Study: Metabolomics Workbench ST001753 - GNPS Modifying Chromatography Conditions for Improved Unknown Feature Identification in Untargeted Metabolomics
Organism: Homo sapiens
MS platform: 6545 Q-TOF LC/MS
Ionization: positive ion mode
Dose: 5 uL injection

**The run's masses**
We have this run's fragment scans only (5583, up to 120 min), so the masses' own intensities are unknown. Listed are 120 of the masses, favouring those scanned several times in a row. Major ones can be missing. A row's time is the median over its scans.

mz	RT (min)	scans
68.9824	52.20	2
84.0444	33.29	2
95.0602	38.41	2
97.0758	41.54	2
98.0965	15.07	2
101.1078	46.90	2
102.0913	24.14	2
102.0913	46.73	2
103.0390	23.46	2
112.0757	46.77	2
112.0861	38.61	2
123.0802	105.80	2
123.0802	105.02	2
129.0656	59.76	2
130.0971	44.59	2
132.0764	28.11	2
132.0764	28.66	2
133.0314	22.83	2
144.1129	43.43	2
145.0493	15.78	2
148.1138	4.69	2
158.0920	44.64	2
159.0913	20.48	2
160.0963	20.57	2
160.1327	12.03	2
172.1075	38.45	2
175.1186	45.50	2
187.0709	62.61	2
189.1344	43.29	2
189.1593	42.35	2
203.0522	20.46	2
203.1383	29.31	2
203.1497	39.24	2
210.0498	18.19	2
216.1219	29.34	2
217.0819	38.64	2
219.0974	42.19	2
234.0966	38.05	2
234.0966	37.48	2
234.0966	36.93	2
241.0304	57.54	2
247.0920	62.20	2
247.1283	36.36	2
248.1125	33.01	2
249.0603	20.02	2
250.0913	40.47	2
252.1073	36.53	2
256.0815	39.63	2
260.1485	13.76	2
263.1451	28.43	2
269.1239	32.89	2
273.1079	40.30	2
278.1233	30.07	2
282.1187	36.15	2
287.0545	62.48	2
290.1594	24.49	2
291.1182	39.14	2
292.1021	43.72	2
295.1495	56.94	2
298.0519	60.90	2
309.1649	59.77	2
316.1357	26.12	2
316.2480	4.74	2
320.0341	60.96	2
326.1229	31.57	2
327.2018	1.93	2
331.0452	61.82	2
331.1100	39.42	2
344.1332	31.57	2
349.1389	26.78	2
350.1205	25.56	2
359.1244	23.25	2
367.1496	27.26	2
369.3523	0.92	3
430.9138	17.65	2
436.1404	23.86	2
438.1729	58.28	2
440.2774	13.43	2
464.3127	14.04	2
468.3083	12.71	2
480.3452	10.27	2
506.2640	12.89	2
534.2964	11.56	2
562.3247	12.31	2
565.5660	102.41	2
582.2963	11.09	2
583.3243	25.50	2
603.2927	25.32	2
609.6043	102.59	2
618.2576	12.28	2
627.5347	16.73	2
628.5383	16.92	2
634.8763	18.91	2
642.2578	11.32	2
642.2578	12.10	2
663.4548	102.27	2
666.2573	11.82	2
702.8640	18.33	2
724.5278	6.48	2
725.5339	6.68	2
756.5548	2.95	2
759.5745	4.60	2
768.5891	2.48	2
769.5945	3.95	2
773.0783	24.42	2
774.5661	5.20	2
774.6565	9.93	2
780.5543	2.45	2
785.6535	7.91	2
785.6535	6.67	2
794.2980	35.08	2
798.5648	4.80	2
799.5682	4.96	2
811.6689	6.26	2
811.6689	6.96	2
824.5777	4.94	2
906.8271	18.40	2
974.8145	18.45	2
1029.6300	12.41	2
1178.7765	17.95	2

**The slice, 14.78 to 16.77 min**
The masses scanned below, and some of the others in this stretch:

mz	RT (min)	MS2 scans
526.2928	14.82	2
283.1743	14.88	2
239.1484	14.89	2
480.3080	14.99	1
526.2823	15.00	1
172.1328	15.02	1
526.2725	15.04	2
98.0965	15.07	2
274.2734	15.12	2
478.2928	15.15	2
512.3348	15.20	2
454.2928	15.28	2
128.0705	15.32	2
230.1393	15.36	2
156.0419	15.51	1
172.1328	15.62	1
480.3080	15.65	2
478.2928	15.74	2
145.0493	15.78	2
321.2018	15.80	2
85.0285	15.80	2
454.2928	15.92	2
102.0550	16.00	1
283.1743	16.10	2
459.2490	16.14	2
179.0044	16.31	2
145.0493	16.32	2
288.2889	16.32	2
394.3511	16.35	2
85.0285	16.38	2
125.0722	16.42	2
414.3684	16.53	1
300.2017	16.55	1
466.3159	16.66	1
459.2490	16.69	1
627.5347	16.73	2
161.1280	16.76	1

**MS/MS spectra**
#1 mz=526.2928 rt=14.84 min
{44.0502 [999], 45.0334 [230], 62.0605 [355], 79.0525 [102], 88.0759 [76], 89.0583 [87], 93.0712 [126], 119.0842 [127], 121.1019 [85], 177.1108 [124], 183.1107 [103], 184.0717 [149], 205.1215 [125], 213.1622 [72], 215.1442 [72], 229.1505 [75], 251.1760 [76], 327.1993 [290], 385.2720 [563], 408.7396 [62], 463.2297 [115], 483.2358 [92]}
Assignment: Ion formula probably C27H45NO7P+. Confidence 0.58.
Peak assignments: 44.0502 C2H6N+ | 45.0334 C2H5O+ | 62.0605 C2H8NO+ | 88.0759 C4H10NO+ | 121.1019 C9H13+ | 205.1215 C13H17O2+ | 213.1622 C16H21+ | 251.1760 C12H28O3P+ | 327.1993 C24H25N+•

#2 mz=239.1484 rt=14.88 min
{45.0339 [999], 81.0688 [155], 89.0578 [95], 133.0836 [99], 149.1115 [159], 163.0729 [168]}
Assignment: [M+H]+ of C10H22O6; best candidate, uncertain: pentaethylene glycol, OCCOCCOCCOCCOCCO. A better scan would help confirm this. Confidence 0.61.
Ranked candidates for C10H22O6 [M+H]+: pentaethylene glycol, OCCOCCOCCOCCOCCO (0.61) | not listed (0.39)
Peak assignments: 45.0339 C2H5O+ (loss of C8H18O5)

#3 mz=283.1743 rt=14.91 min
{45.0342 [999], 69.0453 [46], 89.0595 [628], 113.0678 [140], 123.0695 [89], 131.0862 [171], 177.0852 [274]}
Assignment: [M+H]+ of C12H26O7; best candidate, uncertain: Hexaethylene glycol, OCCOCCOCCOCCOCCOCCO. Confidence 0.67. Likely class: Organooxygen compounds.
Ranked candidates for C12H26O7 [M+H]+: Hexaethylene glycol, OCCOCCOCCOCCOCCOCCO (0.67) | not listed (0.33)
Peak assignments: 45.0342 C2H5O+ | 89.0595 C4H9O2+ (loss of C8H18O5) | 131.0862 C10H11+

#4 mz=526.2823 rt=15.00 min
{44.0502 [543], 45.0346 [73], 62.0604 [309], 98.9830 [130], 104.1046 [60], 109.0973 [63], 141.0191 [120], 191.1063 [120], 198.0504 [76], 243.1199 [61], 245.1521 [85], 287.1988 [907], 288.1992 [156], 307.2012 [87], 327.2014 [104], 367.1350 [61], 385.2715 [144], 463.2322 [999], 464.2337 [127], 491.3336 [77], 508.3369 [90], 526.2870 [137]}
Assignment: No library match. No confident formula. Small ions: 62.0604 C2H8NO+, 44.0502 C2H6N+.

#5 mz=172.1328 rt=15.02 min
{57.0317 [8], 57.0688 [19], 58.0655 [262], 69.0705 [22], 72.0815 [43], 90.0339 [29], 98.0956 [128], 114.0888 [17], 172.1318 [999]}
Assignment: Ion formula probably C9H18NO2+. This spectrum alone may not be enough to confirm it. Confidence 0.84.
Peak assignments: 57.0688 C4H9+ (loss of C5H9NO2) | 58.0655 C3H8N+ (loss of C6H10O2) | 69.0705 C5H9+ (loss of C4H9NO2) | 72.0815 C4H10N+ (loss of C5H8O2) | 98.0956 C6H12N+ (loss of C3H6O2) | 172.1318 C9H18NO2+ (precursor)

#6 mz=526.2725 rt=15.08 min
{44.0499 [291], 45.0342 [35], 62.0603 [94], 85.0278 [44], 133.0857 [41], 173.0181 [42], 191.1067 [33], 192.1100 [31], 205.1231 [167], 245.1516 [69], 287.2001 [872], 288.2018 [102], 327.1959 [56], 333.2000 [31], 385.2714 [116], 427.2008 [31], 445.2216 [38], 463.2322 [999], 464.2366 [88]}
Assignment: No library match. No confident formula. Small ions: 62.0603 C2H8NO+, 44.0499 C2H6N+.

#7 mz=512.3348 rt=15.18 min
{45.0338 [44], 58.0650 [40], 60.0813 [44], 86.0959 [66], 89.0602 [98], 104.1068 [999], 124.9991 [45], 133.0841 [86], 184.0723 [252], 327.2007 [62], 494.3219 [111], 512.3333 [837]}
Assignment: Tentatively the lipid LPC 16:0;O (C24H50NO8P, [M+H]+). Another ion of the same compound would help confirm this. Confidence 0.52.
Peak assignments: 45.0338 C2H5O+ | 58.0650 C3H8N+ | 60.0813 C3H10N+ | 86.0959 C5H12N+ | 89.0602 C4H9O2+ | 104.1068 C5H14NO+ | 124.9991 C2H6O4P+ | 184.0723 C5H15NO4P+ | 494.3219 C24H49NO7P+ (loss of H2O) | 512.3333 C24H51NO8P+ (precursor)

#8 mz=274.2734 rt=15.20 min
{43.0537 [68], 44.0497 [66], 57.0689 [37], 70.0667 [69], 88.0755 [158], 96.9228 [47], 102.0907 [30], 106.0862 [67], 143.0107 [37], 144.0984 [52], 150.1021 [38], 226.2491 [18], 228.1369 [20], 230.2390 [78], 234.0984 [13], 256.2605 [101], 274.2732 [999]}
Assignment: Tentatively Lauryldiethanolamine, CCCCCCCCCCCCN(CCO)CCO or a related isomer (C16H35NO2, [M+H]+).

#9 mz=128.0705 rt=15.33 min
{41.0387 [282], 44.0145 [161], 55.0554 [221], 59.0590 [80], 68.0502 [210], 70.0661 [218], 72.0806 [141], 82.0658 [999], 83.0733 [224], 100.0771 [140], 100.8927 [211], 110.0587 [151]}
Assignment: C6H10NO2+; most likely C6H9NO2 as [M+H]+. No structure assigned. Confidence 0.76.
Peak assignments: 41.0387 C3H5+ (loss of C3H5NO2) | 68.0502 C4H6N+ (loss of C2H4O2) | 72.0806 C4H10N+ (loss of C2O2) | 82.0658 C5H8N+ (loss of CH2O2)

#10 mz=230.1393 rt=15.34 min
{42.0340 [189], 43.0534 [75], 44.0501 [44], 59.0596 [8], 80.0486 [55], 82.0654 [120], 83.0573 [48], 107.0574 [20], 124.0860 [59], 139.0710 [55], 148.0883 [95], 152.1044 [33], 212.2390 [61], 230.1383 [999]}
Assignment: C12H16N5+; most likely C12H15N5 as [M+H]+. No structure assigned. Confidence 0.86. Likely class: Diazines. A better scan would help confirm this.
Ranked candidates for C12H15N5 [M+H]+: Cc1cc(Nc2cc(C)nc(C)n2)nc(C)n1 (0.17) | Cc1cc(C)nc(Nc2nc(C)cc(C)n2)n1 (0.15) | not listed (0.68)
Peak assignments: 42.0340 C2H4N+ (loss of C10H12N4) | 43.0534 C3H7+ (loss of C9H9N5) | 44.0501 C2H6N+ (loss of C10H10N4) | 59.0596 C2H7N2+ (loss of C10H9N3) | 80.0486 C5H6N+ (loss of C7H10N4) | 82.0654 C5H8N+ (loss of C7H8N4) | 124.0860 C6H10N3+ (loss of C6H6N2) | 230.1383 C12H16N5+ (precursor)

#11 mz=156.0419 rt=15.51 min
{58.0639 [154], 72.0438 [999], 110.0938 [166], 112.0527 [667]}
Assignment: Ion formula probably C3H11NO4P+. Confidence 0.64.
Ranked candidates for C3H10NO4P [M+H]+: 2-aminopropyl dihydrogen phosphate, CC(N)COP(=O)(O)O (in silico) (0.10) | 2-aminoethoxy(hydroxymethyl)phosphinic acid, NCCOP(=O)(O)CO (0.04) | N-Methylethanolamine phosphate, CNCCOP(=O)(O)O (0.03) | not listed (0.83)
Peak assignments: 72.0438 C3H6NO+

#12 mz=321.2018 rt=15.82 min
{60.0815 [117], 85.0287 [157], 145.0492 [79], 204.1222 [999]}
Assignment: Ion formula probably C14H29N2O6+. Confidence 0.67.
Peak assignments: 60.0815 C3H10N+ | 85.0287 C4H5O2+ | 145.0492 C6H9O4+ (loss of C8H20N2O2) | 204.1222 C9H18NO4+ (loss of C5H11NO2)

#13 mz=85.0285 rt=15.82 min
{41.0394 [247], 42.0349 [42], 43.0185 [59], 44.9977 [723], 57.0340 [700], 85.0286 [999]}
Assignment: Ion formula probably C4H5O2+. Possibly formed in the source. Confidence 0.87.
Peak assignments: 41.0394 C3H5+ (loss of CO2) | 43.0185 C2H3O+ (loss of C2H2O) | 44.9977 CHO2+ (loss of C3H4) | 57.0340 C3H5O+ (loss of CO) | 85.0286 C4H5O2+ (precursor)

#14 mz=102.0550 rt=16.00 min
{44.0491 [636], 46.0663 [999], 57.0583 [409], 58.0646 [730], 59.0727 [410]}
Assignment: C4H8NO2+; most likely C4H7NO2 as [M+H]+. No structure assigned.

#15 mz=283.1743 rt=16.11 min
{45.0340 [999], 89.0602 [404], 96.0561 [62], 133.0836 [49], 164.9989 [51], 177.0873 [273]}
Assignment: [M+H]+ of C12H26O7; best candidate, uncertain: Hexaethylene glycol, OCCOCCOCCOCCOCCOCCO. Confidence 0.69.
Ranked candidates for C12H26O7 [M+H]+: Hexaethylene glycol, OCCOCCOCCOCCOCCOCCO (0.69) | not listed (0.31)
Peak assignments: 45.0340 C2H5O+ | 89.0602 C4H9O2+ (loss of C8H18O5)

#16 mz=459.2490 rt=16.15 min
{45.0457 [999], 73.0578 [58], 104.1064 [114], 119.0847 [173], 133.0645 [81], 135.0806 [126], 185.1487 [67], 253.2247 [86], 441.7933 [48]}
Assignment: Ion formula probably C21H41NaO7P+. Another ion of the same compound would help confirm this. Much of the strong signal is not assigned to this ion.

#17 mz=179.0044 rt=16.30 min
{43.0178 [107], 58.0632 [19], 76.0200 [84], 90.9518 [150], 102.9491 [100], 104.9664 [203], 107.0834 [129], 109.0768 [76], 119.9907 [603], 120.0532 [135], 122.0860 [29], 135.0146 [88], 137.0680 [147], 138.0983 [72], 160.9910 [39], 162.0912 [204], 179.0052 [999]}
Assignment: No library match. No confident formula. Neutral losses: CO2 to 135.0146. Small ions: 43.0178 C2H3O+.

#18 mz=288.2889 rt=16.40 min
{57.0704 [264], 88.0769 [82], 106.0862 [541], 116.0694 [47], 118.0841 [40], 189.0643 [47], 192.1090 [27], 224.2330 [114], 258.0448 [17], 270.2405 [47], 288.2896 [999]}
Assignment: Ion formula C17H38NO2+; adduct and structure open. A better scan would help confirm this. Confidence 0.96.
Peak assignments: 57.0704 C4H9+ | 106.0862 C4H12NO2+ (loss of C13H26) | 288.2896 C17H38NO2+ (precursor)

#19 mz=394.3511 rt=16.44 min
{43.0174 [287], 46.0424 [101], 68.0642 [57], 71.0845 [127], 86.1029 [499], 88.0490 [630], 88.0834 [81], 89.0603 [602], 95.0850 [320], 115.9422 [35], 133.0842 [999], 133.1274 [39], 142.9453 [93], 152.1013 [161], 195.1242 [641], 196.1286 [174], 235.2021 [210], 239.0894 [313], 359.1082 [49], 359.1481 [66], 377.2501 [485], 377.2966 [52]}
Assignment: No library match. No confident formula. Small ions: 95.0850 C7H11+, 89.0603 C4H9O2+, 71.0845 C5H11+, 43.0174 C2H3O+.

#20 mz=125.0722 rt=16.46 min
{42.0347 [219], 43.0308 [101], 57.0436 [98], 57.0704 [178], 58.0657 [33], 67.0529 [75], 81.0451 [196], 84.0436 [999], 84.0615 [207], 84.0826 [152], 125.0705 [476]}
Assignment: Ion formula probably C6H9N2O+. Confidence 0.77.
Peak assignments: 42.0347 C2H4N+ (loss of C4H5NO) | 57.0704 C4H9+ (loss of C2N2O) | 81.0451 C4H5N2+ (loss of C2H4O) | 84.0436 C4H6NO+ (loss of C2H3N) | 125.0705 C6H9N2O+ (precursor)

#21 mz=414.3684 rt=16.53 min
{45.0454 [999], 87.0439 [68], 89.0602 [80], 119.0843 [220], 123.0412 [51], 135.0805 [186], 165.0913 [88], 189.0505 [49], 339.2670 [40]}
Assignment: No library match. Ranked ion formulas (unconfirmed): C23H48N3O3+ 0.50. The first would be C23H47N3O3 as [M+H]+. If C23H48N3O3+: assigned ions: 165.0913 C10H13O2+, 135.0805 C9H11O+, 87.0439 C4H7O2+.

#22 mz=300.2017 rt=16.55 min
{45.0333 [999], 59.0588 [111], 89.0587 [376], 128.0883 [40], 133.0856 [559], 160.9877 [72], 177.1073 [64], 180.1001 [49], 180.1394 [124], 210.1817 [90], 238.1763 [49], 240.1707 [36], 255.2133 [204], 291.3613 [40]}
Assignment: [M+NH4]+ of C12H26O7, probably Hexaethylene glycol, OCCOCCOCCOCCOCCOCCO. Confidence 0.87.
Ranked candidates for C12H26O7 [M+NH4]+: Hexaethylene glycol, OCCOCCOCCOCCOCCOCCO (0.87) | not listed (0.13)
Peak assignments: 45.0333 C2H5O+ | 89.0587 C4H9O2+ from *CCOCCO | 133.0856 C6H13O3+ from *CCOCCOCCO

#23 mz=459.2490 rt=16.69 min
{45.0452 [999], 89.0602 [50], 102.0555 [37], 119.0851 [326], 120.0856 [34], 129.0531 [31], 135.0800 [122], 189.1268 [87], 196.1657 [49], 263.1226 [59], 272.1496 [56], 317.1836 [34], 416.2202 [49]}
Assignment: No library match. Ranked ion formulas (unconfirmed): C25H35N2O6+ 0.30. Small ions: 119.0851 C9H11+.

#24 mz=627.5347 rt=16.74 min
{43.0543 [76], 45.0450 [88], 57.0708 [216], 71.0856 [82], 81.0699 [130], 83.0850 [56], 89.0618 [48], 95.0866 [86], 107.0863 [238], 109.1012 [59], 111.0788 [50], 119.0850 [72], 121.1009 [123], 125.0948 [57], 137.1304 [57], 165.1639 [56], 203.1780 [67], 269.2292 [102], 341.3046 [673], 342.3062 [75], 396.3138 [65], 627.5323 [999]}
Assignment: Ion formula probably C41H71O4+.
Peak assignments: 43.0543 C3H7+ | 57.0708 C4H9+ | 71.0856 C5H11+ | 81.0699 C6H9+ | 83.0850 C6H11+ | 107.0863 C8H11+ | 109.1012 C8H13+ | 119.0850 C9H11+ | 121.1009 C9H13+ | 165.1639 C12H21+ | 203.1780 C15H23+ | 341.3046 C21H41O3+ | 627.5323 C41H71O4+ (precursor)

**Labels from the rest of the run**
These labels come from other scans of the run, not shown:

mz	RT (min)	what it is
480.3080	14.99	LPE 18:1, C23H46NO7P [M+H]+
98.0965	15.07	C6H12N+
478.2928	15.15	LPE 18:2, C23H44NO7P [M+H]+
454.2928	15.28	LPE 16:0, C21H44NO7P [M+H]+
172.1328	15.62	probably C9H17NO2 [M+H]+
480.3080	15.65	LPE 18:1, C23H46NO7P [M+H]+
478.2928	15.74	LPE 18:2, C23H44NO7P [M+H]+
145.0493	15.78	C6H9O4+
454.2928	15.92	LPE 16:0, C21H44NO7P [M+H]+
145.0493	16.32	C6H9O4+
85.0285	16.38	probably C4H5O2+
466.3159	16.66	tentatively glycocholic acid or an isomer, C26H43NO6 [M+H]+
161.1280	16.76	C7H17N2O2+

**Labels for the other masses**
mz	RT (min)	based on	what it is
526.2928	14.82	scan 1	tentatively C27H45NO7P+
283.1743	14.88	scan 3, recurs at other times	tentatively Hexaethylene glycol, C12H26O7 [M+H]+, usually a lab contaminant (perhaps background, or a peak's tail)
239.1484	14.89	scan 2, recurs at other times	tentatively pentaethylene glycol, C10H22O6 [M+H]+, usually a lab contaminant (perhaps background, or a peak's tail)
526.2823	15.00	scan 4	unknown
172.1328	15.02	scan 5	tentatively C9H18NO2+
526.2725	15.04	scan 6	unknown
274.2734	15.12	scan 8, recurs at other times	tentatively Lauryldiethanolamine or an isomer, C16H35NO2 [M+H]+, usually a lab contaminant (perhaps background, or a peak's tail)
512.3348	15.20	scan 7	tentatively LPC 16:0;O, C24H50NO8P [M+H]+
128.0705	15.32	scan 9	probably C6H9NO2 [M+H]+
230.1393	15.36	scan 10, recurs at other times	probably C12H15N5 [M+H]+ (perhaps background, or a peak's tail)
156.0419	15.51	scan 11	tentatively C3H11NO4P+
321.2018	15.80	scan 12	tentatively C14H29N2O6+
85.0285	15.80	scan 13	tentatively C4H5O2+
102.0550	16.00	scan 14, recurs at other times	probably C4H7NO2 [M+H]+ (perhaps background, or a peak's tail)
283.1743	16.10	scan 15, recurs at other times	tentatively Hexaethylene glycol, C12H26O7 [M+H]+, usually a lab contaminant (perhaps background, or a peak's tail)
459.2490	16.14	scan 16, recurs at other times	tentatively C21H41NaO7P+ (the spectrum may be mixed) (perhaps background, or a peak's tail)
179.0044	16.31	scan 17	unknown
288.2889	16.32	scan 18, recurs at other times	probably C17H38NO2+ (perhaps background, or a peak's tail)
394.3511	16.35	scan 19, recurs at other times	unknown (perhaps background, or a peak's tail)
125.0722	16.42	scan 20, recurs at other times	tentatively C6H9N2O+ (perhaps background, or a peak's tail)
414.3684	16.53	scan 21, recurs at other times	unknown (perhaps background, or a peak's tail)
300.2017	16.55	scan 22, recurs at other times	likely Hexaethylene glycol, C12H26O7 [M+NH4]+, usually a lab contaminant (perhaps background, or a peak's tail)
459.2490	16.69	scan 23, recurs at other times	unknown (perhaps background, or a peak's tail)
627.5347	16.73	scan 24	tentatively C41H71O4+